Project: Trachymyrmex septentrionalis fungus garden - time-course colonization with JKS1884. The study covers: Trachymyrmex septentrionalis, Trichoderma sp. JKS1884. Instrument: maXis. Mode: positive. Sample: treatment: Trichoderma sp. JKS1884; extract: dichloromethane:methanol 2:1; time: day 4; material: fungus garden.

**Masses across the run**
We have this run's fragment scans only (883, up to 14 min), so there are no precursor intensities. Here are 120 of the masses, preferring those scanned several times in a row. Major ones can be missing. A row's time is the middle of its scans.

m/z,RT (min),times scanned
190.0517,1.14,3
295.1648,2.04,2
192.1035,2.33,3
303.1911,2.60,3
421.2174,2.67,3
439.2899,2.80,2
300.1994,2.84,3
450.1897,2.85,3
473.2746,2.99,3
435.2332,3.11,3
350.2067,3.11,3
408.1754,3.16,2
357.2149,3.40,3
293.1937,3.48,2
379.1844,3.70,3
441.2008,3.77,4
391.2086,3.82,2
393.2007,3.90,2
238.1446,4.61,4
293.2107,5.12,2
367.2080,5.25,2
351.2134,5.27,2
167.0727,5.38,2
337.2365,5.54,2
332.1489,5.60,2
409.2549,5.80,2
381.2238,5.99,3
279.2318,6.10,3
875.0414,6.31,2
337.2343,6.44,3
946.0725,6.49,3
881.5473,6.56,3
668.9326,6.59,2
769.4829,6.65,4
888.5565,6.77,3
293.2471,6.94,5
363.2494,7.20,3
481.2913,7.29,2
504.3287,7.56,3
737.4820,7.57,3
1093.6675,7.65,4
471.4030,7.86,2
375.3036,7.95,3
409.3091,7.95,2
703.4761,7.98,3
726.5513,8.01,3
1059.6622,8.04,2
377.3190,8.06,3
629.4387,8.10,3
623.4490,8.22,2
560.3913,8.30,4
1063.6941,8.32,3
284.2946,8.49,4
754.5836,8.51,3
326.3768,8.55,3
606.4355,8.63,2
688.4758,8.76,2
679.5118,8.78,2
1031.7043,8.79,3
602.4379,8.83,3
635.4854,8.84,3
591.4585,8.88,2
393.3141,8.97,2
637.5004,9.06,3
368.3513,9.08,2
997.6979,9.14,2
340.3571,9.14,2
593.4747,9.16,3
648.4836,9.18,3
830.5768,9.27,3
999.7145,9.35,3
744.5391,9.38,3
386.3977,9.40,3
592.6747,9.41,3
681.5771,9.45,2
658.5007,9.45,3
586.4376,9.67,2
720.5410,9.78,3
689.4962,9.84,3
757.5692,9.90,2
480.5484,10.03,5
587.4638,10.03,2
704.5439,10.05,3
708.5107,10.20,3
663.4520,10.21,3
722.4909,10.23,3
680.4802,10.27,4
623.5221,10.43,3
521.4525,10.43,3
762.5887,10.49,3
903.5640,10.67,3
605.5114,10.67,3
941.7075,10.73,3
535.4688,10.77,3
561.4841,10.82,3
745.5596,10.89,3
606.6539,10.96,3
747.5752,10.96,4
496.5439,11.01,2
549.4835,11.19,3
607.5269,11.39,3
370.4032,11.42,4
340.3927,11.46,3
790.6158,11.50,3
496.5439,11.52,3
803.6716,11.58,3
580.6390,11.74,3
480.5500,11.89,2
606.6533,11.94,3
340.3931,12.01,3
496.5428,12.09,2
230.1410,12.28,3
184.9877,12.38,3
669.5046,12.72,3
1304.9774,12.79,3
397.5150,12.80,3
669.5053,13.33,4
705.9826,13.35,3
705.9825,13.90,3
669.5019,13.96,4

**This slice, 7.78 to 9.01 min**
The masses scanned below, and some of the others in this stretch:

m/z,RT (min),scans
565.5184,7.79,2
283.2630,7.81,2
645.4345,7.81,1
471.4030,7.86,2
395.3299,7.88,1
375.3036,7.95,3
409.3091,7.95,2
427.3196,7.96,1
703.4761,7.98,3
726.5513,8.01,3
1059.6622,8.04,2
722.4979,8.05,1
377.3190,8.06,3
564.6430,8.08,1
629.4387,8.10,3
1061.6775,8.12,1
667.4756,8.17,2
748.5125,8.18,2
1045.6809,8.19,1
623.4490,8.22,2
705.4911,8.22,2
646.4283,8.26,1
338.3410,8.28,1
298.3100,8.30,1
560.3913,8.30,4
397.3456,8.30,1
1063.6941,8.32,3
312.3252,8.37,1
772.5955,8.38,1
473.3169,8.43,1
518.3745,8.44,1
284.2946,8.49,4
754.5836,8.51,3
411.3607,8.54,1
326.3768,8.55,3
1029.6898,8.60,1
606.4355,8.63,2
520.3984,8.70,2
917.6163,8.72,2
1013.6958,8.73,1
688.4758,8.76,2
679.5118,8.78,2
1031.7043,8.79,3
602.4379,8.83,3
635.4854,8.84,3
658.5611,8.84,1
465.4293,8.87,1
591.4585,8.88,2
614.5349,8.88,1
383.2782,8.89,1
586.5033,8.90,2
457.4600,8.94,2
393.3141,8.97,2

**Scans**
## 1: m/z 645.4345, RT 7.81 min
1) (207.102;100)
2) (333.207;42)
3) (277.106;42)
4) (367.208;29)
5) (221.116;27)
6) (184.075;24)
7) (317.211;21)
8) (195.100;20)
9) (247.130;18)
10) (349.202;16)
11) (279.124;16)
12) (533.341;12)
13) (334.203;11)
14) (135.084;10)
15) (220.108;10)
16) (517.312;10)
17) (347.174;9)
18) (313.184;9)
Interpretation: Unassigned.

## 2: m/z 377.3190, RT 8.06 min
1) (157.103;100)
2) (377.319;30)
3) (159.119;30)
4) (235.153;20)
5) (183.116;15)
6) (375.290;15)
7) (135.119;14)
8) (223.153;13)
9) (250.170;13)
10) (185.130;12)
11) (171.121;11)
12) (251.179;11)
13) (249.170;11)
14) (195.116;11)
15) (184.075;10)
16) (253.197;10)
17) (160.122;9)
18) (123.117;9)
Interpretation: Best ion formula, uncertain: C28H41+. A better scan would help confirm this.

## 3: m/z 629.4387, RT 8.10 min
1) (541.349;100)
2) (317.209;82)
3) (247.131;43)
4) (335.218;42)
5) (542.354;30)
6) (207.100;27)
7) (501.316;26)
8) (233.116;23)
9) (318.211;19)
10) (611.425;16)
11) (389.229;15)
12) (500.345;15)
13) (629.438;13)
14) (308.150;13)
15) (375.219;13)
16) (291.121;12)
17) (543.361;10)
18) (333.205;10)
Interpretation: Ranked ion formulas (unconfirmed): C33H61N2O9+, score 0.09.

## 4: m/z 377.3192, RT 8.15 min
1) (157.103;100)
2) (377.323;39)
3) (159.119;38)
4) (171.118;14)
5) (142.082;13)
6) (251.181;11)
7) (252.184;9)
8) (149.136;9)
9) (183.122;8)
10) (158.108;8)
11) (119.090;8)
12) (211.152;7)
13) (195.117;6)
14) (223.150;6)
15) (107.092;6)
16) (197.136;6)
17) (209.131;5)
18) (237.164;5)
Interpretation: Composition C28H41+; not identified further. A better scan would help confirm this. Much of the strong signal is not assigned to this ion.

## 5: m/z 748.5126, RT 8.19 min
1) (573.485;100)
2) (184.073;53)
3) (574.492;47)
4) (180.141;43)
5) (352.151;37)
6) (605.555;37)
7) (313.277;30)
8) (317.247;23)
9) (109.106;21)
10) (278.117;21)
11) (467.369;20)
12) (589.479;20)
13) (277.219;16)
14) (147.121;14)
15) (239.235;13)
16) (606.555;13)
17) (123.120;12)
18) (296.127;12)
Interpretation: Best ion formula, uncertain: C39H75NO10P+. (p = 0.55).
Peak formulas, by exact mass:
589.479 = C37H66O3P+
467.369 = C28H52O3P+
352.151 = C14H27NO7P+
317.247 = C21H33O2+
313.277 = C19H37O3+
296.127 = C11H23NO6P+
278.117 = C11H21NO5P+
277.219 = C18H29O2+
184.073 = C5H15NO4P+

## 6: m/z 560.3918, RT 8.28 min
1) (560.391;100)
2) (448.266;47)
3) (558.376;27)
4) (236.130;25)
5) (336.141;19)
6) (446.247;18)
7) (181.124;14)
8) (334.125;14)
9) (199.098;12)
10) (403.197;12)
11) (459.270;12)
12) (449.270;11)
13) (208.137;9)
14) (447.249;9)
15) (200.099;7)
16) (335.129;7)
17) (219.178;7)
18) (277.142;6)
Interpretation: Best ion formula, uncertain: C31H55NNaO6+. A better scan would help confirm this.

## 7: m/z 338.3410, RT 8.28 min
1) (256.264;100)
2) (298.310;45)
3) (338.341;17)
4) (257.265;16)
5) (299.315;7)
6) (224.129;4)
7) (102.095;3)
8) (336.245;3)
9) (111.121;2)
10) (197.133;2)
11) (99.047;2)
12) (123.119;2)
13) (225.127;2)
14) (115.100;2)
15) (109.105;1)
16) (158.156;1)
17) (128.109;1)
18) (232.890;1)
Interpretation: Tentatively N-cyclohexylhexadecanamide, CCCCCCCCCCCCCCCC(=O)NC1CCCCC1 or a related isomer (C22H43NO, [M+H]+). A better scan would help confirm this. (p = 0.67).
Peak formulas, by exact mass:
338.341 = precursor
298.310 = C19H40NO+ (loss of C3H4)
256.264 = C16H34NO+ (loss of C6H10)

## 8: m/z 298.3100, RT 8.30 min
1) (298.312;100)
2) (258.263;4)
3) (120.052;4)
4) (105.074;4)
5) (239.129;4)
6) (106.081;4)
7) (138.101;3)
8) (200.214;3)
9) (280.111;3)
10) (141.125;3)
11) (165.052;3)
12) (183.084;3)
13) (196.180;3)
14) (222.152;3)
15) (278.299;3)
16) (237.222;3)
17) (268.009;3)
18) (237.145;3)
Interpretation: Best ion formula, uncertain: C19H40NO+.

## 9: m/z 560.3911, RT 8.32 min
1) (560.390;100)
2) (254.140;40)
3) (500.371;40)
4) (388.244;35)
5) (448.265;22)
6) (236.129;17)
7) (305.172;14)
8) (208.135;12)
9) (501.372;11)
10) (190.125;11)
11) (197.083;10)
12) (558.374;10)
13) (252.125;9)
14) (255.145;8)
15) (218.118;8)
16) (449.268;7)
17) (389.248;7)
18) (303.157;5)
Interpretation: Losses from the precursor: C2H4O2 to 500.371.

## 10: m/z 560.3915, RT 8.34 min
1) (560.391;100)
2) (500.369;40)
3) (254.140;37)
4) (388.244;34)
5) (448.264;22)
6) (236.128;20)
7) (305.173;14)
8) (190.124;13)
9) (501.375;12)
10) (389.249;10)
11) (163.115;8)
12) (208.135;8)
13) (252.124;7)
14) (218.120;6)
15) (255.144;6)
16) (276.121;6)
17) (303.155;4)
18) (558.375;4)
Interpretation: Composition C31H55NNaO6+; not identified further. A better scan would help confirm this.

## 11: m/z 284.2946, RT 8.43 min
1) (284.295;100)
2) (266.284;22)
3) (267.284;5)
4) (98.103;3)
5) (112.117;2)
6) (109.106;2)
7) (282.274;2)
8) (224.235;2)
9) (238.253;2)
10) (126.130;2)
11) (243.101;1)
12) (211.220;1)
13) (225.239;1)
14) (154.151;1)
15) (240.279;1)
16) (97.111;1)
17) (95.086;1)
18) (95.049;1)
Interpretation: Composition C18H38NO+; not identified further. A better scan would help confirm this.

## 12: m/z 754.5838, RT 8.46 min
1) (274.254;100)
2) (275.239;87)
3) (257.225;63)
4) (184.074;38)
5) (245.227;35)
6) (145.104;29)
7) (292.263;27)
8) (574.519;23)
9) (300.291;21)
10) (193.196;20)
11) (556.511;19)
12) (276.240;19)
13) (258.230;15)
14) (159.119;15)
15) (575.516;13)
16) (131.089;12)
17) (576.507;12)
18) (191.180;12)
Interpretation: Not annotated.

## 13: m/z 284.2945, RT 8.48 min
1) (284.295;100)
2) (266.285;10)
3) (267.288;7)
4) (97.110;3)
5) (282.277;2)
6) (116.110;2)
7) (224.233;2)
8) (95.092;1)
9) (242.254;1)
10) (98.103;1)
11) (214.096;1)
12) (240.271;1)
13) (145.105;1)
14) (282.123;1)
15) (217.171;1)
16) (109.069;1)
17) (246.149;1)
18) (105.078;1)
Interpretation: Composition C18H38NO+; not identified further.

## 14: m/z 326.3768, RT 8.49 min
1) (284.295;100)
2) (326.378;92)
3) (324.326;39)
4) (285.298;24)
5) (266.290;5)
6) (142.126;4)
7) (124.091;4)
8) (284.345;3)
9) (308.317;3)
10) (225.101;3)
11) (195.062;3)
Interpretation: Best ion formula, uncertain: C22H48N+. A better scan would help confirm this. Much of the strong signal is not assigned to this ion.

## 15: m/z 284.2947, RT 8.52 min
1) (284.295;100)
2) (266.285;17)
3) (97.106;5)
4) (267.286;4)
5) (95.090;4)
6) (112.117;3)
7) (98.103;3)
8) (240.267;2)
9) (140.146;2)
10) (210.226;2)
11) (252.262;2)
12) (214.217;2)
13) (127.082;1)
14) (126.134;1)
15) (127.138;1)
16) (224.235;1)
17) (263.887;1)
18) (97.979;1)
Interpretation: Composition C18H38NO+; not identified further. A better scan would help confirm this.

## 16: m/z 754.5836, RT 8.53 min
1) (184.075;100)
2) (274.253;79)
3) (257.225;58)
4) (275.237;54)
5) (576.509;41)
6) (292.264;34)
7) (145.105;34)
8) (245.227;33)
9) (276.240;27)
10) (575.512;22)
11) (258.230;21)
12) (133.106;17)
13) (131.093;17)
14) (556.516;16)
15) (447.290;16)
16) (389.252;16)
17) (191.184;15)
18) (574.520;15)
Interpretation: Not annotated.

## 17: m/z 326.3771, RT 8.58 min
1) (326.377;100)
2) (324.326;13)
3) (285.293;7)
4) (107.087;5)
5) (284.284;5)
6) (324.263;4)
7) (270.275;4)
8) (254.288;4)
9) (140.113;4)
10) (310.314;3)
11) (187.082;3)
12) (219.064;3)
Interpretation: Best ion formula, uncertain: C22H48N+.

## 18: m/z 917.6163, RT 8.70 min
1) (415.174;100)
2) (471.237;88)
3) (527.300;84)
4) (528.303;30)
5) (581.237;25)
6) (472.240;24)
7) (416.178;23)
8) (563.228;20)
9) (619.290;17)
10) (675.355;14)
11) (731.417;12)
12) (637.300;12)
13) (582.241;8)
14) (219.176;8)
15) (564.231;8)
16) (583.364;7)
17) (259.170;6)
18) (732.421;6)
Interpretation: Best ion formula, uncertain: C56H85O10+. A better scan would help confirm this. (p = 0.80).
Peak formulas, by exact mass:
731.417 = C44H59O9+
675.355 = C40H51O9+
637.300 = C36H45O10+
619.290 = C36H43O9+
583.364 = C35H51O7+
563.228 = C32H35O9+
527.300 = C31H43O7+
259.170 = C17H23O2+
219.176 = C15H23O+

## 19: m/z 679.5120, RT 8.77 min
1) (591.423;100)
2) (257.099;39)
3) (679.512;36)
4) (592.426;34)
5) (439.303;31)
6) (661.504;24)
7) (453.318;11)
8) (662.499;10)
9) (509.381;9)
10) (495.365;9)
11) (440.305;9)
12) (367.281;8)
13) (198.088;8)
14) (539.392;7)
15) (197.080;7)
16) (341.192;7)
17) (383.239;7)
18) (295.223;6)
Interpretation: Best ion formula, uncertain: C40H71O8+. This ion alone may not settle the call.

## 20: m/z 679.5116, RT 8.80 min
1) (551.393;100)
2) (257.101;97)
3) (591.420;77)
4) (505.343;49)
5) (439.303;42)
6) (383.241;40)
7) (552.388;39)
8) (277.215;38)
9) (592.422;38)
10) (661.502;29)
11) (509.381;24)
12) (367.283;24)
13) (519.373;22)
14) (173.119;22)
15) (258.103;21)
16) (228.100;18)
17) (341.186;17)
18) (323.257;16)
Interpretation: Low-mass fragments fit 173.119 C9H17O3+.

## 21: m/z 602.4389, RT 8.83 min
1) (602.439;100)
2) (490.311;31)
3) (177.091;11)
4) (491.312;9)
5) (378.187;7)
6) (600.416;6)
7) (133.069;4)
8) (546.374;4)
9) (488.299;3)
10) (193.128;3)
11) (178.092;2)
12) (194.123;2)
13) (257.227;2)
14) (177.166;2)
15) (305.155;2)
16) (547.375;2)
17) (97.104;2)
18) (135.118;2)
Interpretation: Best ion formula, uncertain: C34H61NNaO6+.

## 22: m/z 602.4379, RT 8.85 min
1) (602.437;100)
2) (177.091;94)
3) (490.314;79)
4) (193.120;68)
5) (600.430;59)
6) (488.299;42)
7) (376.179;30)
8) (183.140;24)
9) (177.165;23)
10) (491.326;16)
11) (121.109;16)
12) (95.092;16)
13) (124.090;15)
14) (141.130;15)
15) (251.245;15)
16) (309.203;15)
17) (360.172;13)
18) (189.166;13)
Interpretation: Not annotated.

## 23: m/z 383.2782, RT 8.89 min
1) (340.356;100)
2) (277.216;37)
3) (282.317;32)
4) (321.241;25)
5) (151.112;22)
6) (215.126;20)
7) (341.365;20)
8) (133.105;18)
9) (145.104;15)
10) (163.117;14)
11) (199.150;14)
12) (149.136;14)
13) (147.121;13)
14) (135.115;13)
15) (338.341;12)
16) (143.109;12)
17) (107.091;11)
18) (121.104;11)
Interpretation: Best ion formula, uncertain: C22H39O5+. Much of the strong signal is not assigned to this ion.

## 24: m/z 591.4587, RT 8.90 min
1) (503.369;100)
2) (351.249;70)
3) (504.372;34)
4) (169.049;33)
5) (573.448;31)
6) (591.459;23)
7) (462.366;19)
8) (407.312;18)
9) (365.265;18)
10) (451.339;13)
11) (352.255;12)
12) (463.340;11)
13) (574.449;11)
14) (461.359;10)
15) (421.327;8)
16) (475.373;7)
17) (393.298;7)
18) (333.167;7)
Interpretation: Ranked ion formulas (unconfirmed): C31H63N2O8+, score 0.18.

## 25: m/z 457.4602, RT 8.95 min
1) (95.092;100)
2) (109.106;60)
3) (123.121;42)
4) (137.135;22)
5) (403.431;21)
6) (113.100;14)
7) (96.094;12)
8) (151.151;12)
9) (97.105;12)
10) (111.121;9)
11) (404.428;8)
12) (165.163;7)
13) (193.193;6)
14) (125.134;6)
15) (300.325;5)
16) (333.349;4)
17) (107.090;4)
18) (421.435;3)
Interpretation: C29H61O3+; most likely C29H60O3 as [M+H]+. No structure assigned. Much of the strong signal is not assigned to this ion.

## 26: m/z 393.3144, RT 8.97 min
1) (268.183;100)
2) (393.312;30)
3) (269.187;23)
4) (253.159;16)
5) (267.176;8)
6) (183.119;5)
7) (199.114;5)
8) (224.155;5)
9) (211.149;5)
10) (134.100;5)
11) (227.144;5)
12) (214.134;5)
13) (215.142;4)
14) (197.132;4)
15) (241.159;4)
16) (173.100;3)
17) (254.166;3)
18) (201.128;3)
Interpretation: Best ion formula, uncertain: C28H41O+. A better scan would help confirm this. (p = 0.84).
Chance of each structure:
19% Ergosterol peroxide, CC(C)C(C)C=CC(C)C1CCC2C1(C)CCC1C23C=CC2(CC(O)CCC12C)OO3 as [M+H-2H2O]+
13% Ergosta-4,6,8(14),22-tetraen-3-one, CC(C)C(C)C=CC(C)C1CCC2=C3C=CC4=CC(=O)CCC4(C)C3CCC21C as [M+H]+
8% C=C1C(=CC=C2CCCC3(C)C2CCC3C(C)C=CC=CC=O)CC(C)CC1C as [M+H]+
4% CC(C)C(C)C=CC(C)C1CCC2C3C=CC4=CC(=O)CCC4(C)C3=CCC12C as [M+H]+
56% none of these
Peak formulas, by exact mass:
268.183 = C19H24O+•
267.176 = C19H23O+
253.159 = C18H21O+
227.144 = C16H19O+
211.149 = C16H19+
199.114 = C14H15O+
183.119 = C14H15+

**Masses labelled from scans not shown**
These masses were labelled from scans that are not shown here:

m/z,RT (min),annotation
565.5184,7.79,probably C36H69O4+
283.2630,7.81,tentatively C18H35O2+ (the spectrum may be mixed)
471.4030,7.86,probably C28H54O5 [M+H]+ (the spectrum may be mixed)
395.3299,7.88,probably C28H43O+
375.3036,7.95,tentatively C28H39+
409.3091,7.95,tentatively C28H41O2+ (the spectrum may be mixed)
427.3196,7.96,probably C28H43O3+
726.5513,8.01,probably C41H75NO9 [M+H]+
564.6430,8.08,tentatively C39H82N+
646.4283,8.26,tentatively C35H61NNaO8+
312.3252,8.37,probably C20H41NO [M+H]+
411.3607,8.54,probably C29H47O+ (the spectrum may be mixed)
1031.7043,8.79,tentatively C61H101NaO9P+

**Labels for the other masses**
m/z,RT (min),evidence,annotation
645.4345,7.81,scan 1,unassigned
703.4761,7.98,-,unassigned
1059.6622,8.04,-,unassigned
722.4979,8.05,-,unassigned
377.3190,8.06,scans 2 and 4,tentatively C28H41+
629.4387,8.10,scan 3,unassigned
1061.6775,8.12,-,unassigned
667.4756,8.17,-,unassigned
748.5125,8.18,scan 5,tentatively C39H75NO10P+
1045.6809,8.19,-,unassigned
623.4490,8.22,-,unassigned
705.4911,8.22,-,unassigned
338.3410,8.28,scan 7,"tentatively N-cyclohexylhexadecanamide or an isomer, C22H43NO [M+H]+, usually a lab contaminant"
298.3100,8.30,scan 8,tentatively C19H40NO+
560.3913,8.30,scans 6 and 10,tentatively C31H55NNaO6+
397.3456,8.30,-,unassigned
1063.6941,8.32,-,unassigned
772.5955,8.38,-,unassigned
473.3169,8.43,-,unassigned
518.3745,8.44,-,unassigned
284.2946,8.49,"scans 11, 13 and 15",probably C18H38NO+
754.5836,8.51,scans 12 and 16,unassigned
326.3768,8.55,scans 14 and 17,tentatively C22H48N+ (the spectrum may be mixed)
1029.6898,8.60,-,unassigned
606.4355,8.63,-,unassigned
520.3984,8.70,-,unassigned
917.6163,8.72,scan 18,tentatively C56H85O10+
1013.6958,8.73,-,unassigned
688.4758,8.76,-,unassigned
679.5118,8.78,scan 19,tentatively C40H71O8+
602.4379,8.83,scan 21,tentatively C34H61NNaO6+
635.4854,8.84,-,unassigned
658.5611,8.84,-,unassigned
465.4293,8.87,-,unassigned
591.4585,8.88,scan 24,unassigned
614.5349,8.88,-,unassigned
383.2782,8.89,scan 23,tentatively C22H39O5+ (the spectrum may be mixed)
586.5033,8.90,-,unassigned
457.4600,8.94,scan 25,probably C29H60O3 [M+H]+ (the spectrum may be mixed)
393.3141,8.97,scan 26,tentatively C28H41O+